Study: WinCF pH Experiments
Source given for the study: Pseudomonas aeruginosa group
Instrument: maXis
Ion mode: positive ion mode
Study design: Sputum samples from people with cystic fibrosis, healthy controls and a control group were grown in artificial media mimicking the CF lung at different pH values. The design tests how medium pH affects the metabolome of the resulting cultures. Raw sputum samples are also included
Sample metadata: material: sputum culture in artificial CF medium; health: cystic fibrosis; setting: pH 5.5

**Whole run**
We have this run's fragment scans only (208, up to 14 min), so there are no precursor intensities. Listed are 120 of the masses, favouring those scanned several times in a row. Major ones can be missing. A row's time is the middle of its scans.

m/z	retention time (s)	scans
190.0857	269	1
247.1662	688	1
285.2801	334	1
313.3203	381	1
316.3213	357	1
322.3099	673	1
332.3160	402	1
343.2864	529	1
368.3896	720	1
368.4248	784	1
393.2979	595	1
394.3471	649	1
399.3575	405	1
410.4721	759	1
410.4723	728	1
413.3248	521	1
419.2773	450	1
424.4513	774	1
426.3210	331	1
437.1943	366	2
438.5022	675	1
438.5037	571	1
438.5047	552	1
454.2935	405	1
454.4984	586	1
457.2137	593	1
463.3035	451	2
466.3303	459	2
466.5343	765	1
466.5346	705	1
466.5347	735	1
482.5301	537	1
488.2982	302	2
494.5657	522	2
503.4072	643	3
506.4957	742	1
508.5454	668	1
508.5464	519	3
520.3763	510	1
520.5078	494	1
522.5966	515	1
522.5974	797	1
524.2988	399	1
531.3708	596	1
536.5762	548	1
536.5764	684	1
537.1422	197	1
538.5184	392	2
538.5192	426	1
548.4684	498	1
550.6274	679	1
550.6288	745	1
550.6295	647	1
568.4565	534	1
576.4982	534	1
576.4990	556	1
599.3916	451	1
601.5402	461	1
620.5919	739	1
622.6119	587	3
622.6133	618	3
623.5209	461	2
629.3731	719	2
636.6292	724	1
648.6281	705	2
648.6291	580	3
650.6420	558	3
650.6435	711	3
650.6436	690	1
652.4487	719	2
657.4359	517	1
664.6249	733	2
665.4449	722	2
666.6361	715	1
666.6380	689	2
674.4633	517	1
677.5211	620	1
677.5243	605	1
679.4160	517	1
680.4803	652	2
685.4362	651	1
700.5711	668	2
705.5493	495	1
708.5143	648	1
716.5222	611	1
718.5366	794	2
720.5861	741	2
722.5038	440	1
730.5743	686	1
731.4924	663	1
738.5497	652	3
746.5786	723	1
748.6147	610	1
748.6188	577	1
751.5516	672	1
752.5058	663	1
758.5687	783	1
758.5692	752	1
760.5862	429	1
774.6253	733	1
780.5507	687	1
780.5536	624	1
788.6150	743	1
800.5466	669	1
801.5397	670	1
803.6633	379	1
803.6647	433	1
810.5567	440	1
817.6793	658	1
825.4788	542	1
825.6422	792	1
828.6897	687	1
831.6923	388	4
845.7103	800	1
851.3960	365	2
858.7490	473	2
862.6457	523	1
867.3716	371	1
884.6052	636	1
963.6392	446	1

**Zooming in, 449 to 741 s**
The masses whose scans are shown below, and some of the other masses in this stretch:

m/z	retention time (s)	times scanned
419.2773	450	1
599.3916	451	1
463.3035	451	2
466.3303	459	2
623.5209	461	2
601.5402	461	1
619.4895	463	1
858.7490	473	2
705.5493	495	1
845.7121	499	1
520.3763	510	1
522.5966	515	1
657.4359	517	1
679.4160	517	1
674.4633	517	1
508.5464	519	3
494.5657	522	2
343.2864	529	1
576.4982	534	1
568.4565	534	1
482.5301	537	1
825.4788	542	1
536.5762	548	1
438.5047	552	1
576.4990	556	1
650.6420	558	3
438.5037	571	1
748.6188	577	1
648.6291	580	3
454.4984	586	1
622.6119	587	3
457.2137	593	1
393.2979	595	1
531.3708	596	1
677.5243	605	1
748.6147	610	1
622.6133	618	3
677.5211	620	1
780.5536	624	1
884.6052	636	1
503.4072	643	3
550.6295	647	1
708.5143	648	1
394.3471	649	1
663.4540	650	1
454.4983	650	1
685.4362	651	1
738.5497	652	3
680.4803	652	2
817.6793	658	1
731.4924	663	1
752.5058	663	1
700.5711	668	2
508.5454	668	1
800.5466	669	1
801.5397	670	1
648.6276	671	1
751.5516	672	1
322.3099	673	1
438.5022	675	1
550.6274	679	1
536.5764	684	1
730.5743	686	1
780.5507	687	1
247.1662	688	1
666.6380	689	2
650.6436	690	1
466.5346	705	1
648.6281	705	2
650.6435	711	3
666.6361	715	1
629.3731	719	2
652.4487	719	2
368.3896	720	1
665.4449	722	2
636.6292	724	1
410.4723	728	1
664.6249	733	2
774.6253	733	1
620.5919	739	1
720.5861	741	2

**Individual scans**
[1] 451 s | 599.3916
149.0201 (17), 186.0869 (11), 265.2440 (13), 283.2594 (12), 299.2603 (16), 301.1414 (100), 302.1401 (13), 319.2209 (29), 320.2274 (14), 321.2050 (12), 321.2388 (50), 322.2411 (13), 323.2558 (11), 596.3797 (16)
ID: Unassigned.

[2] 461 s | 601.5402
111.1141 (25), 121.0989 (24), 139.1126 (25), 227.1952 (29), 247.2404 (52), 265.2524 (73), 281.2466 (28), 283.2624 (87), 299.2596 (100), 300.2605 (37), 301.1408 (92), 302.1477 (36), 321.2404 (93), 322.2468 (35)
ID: Ion formula probably C36H73O6+.

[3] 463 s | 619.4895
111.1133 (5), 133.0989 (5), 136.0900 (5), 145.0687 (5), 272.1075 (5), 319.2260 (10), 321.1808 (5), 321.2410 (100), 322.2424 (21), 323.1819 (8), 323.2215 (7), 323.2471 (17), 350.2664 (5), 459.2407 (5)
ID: Ion formula probably C38H67O6+. This scan alone may not settle the call.

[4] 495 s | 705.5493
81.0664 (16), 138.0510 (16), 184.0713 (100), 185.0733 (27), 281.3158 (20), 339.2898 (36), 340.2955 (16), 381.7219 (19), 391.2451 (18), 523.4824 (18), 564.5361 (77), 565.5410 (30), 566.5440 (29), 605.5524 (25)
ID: Ion formula probably C38H78N2O7P+. This scan alone may not settle the call.

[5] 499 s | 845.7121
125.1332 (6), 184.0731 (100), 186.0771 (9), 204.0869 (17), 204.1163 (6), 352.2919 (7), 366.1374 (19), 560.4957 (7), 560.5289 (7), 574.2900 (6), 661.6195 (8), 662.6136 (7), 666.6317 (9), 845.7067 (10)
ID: Likely the lipid PC O-40:2 (C48H94NO7P, [M+NH4]+).

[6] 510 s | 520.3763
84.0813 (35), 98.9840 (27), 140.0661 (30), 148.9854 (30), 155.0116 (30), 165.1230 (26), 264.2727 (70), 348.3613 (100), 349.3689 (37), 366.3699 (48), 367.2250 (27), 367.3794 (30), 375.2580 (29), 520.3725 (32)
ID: Ion formula probably C27H55NO6P+. This scan alone may not settle the call. Much of the strong signal is not assigned to this ion.

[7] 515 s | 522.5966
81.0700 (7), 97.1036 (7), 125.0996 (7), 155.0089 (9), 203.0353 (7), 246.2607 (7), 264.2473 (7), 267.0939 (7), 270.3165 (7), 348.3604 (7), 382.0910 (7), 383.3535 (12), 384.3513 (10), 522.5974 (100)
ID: Ion formula probably C36H76N+.

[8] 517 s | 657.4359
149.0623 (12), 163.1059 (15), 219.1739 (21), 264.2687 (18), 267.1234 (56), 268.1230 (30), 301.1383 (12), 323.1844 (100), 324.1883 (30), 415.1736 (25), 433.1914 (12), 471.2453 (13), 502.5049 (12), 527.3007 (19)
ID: Ion formula probably C39H61O8+.
Ranked candidates for C39H60O8 [M+H]+:
  CC(C)(C)c1cc(CCC(=O)OCC(CO)(CO)COC(=O)CCc2cc(C(C)(C)C)c(O)c(C(C)(C)C)c2)cc(C(C)(C)C)c1O: 0.18
  CC(C)(C)c1cc(CCC(=O)OCC(C)(COC(=O)CCc2cc(C(C)(C)C)c(O)c(C(C)(C)C)c2)C(O)O)cc(C(C)(C)C)c1O: 0.08
  CC(C)(C)c1cc(CCC(=O)OCOCCCOCOC(=O)CCc2cc(C(C)(C)C)c(O)c(C(C)(C)C)c2)cc(C(C)(C)C)c1O: 0.03
  other: 0.71

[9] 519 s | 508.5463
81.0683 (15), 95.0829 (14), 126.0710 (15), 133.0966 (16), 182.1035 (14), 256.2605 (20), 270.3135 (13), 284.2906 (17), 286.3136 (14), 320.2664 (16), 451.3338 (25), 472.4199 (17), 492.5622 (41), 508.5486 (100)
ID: Small ions: 133.0966 C5H13N2O2+.

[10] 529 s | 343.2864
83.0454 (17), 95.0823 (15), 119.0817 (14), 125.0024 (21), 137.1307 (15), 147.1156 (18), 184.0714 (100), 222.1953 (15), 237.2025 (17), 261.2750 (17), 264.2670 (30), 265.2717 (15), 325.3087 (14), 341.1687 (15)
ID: Unknown.

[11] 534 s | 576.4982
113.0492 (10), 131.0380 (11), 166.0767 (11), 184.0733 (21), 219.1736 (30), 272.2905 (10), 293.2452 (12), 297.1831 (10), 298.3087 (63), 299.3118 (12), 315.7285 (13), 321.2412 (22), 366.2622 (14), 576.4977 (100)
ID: Tentative formulas, best first: C36H66NO4+ 0.68.

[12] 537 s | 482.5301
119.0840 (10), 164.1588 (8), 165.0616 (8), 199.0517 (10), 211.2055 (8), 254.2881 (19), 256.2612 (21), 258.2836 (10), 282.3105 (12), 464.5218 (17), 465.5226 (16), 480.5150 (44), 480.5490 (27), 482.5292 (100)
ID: Ion formula C32H68NO+; adduct and structure open. This scan alone may not settle the call.

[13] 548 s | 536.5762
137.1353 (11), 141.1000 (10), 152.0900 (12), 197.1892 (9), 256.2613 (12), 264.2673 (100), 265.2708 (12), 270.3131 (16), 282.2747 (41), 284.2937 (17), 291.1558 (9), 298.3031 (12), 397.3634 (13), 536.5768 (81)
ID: Ion formula probably C36H74NO+.

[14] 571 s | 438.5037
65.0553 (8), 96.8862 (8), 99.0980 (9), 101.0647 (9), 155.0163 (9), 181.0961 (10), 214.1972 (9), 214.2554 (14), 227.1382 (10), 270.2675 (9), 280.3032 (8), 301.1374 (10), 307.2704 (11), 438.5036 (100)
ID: Ion formula probably C30H64N+.

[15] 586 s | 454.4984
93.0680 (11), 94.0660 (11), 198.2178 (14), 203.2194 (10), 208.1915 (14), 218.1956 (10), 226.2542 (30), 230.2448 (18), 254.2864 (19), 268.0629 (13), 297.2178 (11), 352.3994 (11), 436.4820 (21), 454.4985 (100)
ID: Ion formula probably C30H64NO+.

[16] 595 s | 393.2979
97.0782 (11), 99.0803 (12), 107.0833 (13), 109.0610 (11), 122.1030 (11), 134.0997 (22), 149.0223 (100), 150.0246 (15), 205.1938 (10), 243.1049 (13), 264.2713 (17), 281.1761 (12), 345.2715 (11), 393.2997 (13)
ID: Ion formula probably C22H42NaO4+. The call may need more than this one scan.

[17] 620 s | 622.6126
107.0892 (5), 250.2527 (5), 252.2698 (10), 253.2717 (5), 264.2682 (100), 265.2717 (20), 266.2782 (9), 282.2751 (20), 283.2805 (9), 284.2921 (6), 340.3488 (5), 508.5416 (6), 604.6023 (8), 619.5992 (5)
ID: Likely the lipid Cer 40:1;O2 (C40H79NO3, [M+H]+).

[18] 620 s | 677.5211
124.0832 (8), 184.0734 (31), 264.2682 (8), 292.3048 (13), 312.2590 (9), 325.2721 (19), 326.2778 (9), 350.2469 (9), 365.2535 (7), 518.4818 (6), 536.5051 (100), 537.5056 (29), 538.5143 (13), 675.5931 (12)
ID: Ion formula probably C36H74N2O7P+.

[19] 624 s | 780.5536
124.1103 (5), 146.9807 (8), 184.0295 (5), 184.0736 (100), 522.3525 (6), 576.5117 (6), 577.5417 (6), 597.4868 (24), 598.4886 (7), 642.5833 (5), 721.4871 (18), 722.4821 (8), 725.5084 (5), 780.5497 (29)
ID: C44H79NO8P+; most likely C44H78NO8P as [M+H]+. No structure assigned.

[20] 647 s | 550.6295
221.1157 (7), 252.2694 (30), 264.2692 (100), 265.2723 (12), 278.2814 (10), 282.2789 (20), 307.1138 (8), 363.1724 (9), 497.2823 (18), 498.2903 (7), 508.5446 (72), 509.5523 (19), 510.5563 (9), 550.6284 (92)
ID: Ion formula probably C38H80N+.

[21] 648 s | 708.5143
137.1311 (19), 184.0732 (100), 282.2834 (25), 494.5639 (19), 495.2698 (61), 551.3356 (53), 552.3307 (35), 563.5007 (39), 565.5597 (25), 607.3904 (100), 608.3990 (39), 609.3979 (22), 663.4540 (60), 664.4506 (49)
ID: Mass differences fit C2H7N to 663.4540.

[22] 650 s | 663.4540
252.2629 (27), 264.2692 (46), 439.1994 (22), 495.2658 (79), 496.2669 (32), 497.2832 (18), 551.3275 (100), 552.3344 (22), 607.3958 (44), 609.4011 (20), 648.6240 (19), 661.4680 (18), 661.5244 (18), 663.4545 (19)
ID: [M+H]+ of C42H63O4P; a weak lead is Tris(2,4-di-tert-butylphenyl)phosphate, CC(C)(C)c1ccc(OP(=O)(Oc2ccc(C(C)(C)C)cc2C(C)(C)C)Oc2ccc(C(C)(C)C)cc2C(C)(C)C)c(C(C)(C)C)c1 or something close to it.

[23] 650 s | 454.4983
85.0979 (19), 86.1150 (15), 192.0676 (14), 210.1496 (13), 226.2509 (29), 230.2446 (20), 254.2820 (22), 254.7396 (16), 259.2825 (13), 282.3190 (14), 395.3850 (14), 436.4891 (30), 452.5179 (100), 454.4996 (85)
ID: Mass differences fit H2O to 436.4891. Ion formula probably C30H64NO+. Much of the strong signal is not assigned to this ion.

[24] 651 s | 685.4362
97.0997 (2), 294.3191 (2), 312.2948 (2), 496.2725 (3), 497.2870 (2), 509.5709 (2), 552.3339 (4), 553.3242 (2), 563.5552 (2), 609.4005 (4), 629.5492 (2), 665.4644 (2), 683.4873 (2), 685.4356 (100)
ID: Appears at about the same time as scan 22, and together they fit one molecule, C42H63O4P, as [M+H]+ there and [M+Na]+ here. That would make the ion C42H63NaO4P+.

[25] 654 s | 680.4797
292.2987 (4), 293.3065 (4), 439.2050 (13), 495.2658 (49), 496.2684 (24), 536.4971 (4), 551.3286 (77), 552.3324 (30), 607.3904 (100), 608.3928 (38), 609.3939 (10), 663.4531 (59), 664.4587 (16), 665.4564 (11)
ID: Comes out with scan 22, and together they fit one molecule, C42H63O4P, as [M+H]+ there and [M+NH4]+ here. Mass differences fit NH3 to 663.4531. [M+NH4]+ of C42H63O4P, probably Tris(2,4-di-tert-butylphenyl)phosphate, CC(C)(C)c1ccc(OP(=O)(Oc2ccc(C(C)(C)C)cc2C(C)(C)C)Oc2ccc(C(C)(C)C)cc2C(C)(C)C)c(C(C)(C)C)c1.
Ranked candidates for C42H63O4P [M+NH4]+:
  Tris(2,4-di-tert-butylphenyl)phosphate, CC(C)(C)c1ccc(OP(=O)(Oc2ccc(C(C)(C)C)cc2C(C)(C)C)Oc2ccc(C(C)(C)C)cc2C(C)(C)C)c(C(C)(C)C)c1: 0.74
  other: 0.26

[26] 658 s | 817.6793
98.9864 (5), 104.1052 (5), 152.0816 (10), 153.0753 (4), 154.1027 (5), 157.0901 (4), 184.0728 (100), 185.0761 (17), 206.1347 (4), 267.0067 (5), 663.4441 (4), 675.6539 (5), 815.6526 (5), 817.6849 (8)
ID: Ion formula probably C46H94N2O7P+.

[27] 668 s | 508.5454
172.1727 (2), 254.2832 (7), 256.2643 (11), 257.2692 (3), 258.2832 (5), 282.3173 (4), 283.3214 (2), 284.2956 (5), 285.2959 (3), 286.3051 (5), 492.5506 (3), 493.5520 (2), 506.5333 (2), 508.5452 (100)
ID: Ion formula probably C34H70NO+.

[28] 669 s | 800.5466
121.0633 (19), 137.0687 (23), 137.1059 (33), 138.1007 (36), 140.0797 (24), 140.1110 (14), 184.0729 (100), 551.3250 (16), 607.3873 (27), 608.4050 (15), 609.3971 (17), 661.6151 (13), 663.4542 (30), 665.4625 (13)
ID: Ion formula probably C43H79NO10P+.

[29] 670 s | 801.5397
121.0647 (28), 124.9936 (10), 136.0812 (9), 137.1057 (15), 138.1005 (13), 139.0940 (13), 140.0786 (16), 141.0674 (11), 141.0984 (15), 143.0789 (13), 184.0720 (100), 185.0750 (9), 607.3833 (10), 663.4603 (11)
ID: Tentatively the lipid PC 34:5;O2 (C42H74NO10P, [M+NH4]+).

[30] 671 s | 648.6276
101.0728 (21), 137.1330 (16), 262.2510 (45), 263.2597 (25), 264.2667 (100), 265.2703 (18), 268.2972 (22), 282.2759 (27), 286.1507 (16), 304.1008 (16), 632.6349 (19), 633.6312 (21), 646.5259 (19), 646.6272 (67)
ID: Ion formula probably C42H82NO3+. Much of the strong signal is not assigned to this ion.

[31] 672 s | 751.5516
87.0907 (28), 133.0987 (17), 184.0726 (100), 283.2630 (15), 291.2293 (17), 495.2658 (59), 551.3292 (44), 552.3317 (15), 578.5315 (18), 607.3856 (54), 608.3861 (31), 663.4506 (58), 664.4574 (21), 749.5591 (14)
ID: Small ions: 87.0907 C4H11N2+.

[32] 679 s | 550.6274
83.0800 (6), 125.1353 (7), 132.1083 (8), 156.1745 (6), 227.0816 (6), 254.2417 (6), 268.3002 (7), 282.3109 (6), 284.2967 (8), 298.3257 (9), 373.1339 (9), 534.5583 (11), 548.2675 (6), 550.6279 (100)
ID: Ion formula probably C38H80N+. This scan alone may not settle the call.

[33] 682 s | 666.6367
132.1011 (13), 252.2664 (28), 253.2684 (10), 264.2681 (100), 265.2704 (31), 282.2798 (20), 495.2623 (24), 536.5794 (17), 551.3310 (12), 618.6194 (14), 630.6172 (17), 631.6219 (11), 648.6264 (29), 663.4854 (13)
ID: Mass differences fit H2O to 648.6264, 2 H2O to 630.6172. Tentatively the lipid Cer 42:1;O3 (C42H83NO4, [M+H]+).

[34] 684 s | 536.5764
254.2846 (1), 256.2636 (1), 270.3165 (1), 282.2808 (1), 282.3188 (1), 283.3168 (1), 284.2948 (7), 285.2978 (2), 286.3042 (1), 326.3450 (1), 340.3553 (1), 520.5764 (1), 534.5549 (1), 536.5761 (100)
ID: Ion formula probably C36H74NO+. This scan alone may not settle the call.

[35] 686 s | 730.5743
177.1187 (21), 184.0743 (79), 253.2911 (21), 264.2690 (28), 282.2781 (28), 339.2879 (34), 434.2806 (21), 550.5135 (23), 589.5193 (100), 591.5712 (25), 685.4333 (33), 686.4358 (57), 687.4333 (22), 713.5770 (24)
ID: Mass differences fit C6H12O6 to 550.5135. Ion formula probably C41H81NO7P+.

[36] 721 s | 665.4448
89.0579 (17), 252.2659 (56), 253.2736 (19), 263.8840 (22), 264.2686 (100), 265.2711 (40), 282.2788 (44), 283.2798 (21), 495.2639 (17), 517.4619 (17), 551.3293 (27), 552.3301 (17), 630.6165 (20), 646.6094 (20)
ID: No confident match or formula.

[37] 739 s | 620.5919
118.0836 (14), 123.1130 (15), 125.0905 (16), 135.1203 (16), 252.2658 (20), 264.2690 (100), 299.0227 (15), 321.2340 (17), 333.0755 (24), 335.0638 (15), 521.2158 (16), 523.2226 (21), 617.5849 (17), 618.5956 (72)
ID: No confident match or formula.

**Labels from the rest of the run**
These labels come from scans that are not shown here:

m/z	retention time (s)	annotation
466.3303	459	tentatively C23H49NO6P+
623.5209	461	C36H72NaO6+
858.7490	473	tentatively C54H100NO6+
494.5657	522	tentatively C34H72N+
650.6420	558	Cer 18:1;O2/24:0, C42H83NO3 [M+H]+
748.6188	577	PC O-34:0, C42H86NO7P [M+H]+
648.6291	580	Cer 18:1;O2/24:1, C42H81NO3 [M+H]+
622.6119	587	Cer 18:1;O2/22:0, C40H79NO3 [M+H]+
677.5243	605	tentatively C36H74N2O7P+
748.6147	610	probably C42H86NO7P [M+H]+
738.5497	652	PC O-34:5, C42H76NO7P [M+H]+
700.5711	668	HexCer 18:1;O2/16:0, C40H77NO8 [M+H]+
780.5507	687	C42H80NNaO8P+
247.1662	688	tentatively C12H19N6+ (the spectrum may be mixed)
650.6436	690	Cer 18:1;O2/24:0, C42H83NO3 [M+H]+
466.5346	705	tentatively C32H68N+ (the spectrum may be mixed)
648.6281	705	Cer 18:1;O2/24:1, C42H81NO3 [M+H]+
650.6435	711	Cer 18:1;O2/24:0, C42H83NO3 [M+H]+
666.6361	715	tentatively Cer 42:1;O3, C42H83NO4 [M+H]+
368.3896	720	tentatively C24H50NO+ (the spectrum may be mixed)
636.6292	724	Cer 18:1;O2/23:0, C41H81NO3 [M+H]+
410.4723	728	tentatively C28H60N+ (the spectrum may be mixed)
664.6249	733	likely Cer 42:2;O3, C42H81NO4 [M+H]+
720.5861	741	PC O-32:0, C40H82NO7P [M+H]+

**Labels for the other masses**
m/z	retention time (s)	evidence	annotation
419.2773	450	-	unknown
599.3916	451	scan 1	unknown
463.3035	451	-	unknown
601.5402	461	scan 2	tentatively C36H73O6+
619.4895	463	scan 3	tentatively C38H67O6+
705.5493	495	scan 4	tentatively C38H78N2O7P+
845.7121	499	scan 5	likely PC O-40:2, C48H94NO7P [M+NH4]+
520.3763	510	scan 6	tentatively C27H55NO6P+ (the spectrum may be mixed)
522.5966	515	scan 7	tentatively C36H76N+
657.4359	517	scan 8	tentatively C39H61O8+
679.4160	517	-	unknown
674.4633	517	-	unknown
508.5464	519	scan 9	unknown
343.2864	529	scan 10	unknown
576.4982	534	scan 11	unknown
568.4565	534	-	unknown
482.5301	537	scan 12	probably C32H68NO+
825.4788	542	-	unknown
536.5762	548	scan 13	tentatively C36H74NO+
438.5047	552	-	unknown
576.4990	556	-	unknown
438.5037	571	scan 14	tentatively C30H64N+
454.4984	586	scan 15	tentatively C30H64NO+
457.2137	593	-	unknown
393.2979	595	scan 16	tentatively C22H42NaO4+
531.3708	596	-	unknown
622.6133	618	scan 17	likely Cer 40:1;O2, C40H79NO3 [M+H]+
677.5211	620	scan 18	tentatively C36H74N2O7P+
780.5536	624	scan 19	probably C44H78NO8P [M+H]+
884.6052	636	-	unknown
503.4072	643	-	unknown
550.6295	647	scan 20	tentatively C38H80N+
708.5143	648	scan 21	unknown
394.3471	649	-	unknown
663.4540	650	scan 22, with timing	probably [M+H]+ of the molecule that gives 680.4803 (likely Tris(2,4-di-tert-butylphenyl)phosphate), usually a lab contaminant
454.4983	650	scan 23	tentatively C30H64NO+ (the spectrum may be mixed)
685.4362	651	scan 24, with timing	probably [M+Na]+ of the molecule that gives 680.4803 (likely Tris(2,4-di-tert-butylphenyl)phosphate), usually a lab contaminant
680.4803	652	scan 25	likely Tris(2,4-di-tert-butylphenyl)phosphate, C42H63O4P [M+NH4]+, usually a lab contaminant
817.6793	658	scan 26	tentatively C46H94N2O7P+
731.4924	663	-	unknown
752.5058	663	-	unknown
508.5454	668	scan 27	tentatively C34H70NO+
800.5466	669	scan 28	tentatively C43H79NO10P+
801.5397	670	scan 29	tentatively PC 34:5;O2, C42H74NO10P [M+NH4]+
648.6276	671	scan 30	tentatively C42H82NO3+ (the spectrum may be mixed)
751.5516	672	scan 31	unknown
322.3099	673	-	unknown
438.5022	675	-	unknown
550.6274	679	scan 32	tentatively C38H80N+
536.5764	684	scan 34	tentatively C36H74NO+
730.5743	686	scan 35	tentatively C41H81NO7P+
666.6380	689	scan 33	tentatively Cer 42:1;O3, C42H83NO4 [M+H]+
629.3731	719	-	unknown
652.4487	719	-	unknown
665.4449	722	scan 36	unknown
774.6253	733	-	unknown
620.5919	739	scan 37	unknown

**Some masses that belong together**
- At 652 s, 3 masses probably come from one molecule, likely Tris(2,4-di-tert-butylphenyl)phosphate (C42H63O4P), usually a lab contaminant: 680.4803 [M+NH4]+, 663.4540 [M+H]+ and 685.4362 [M+Na]+.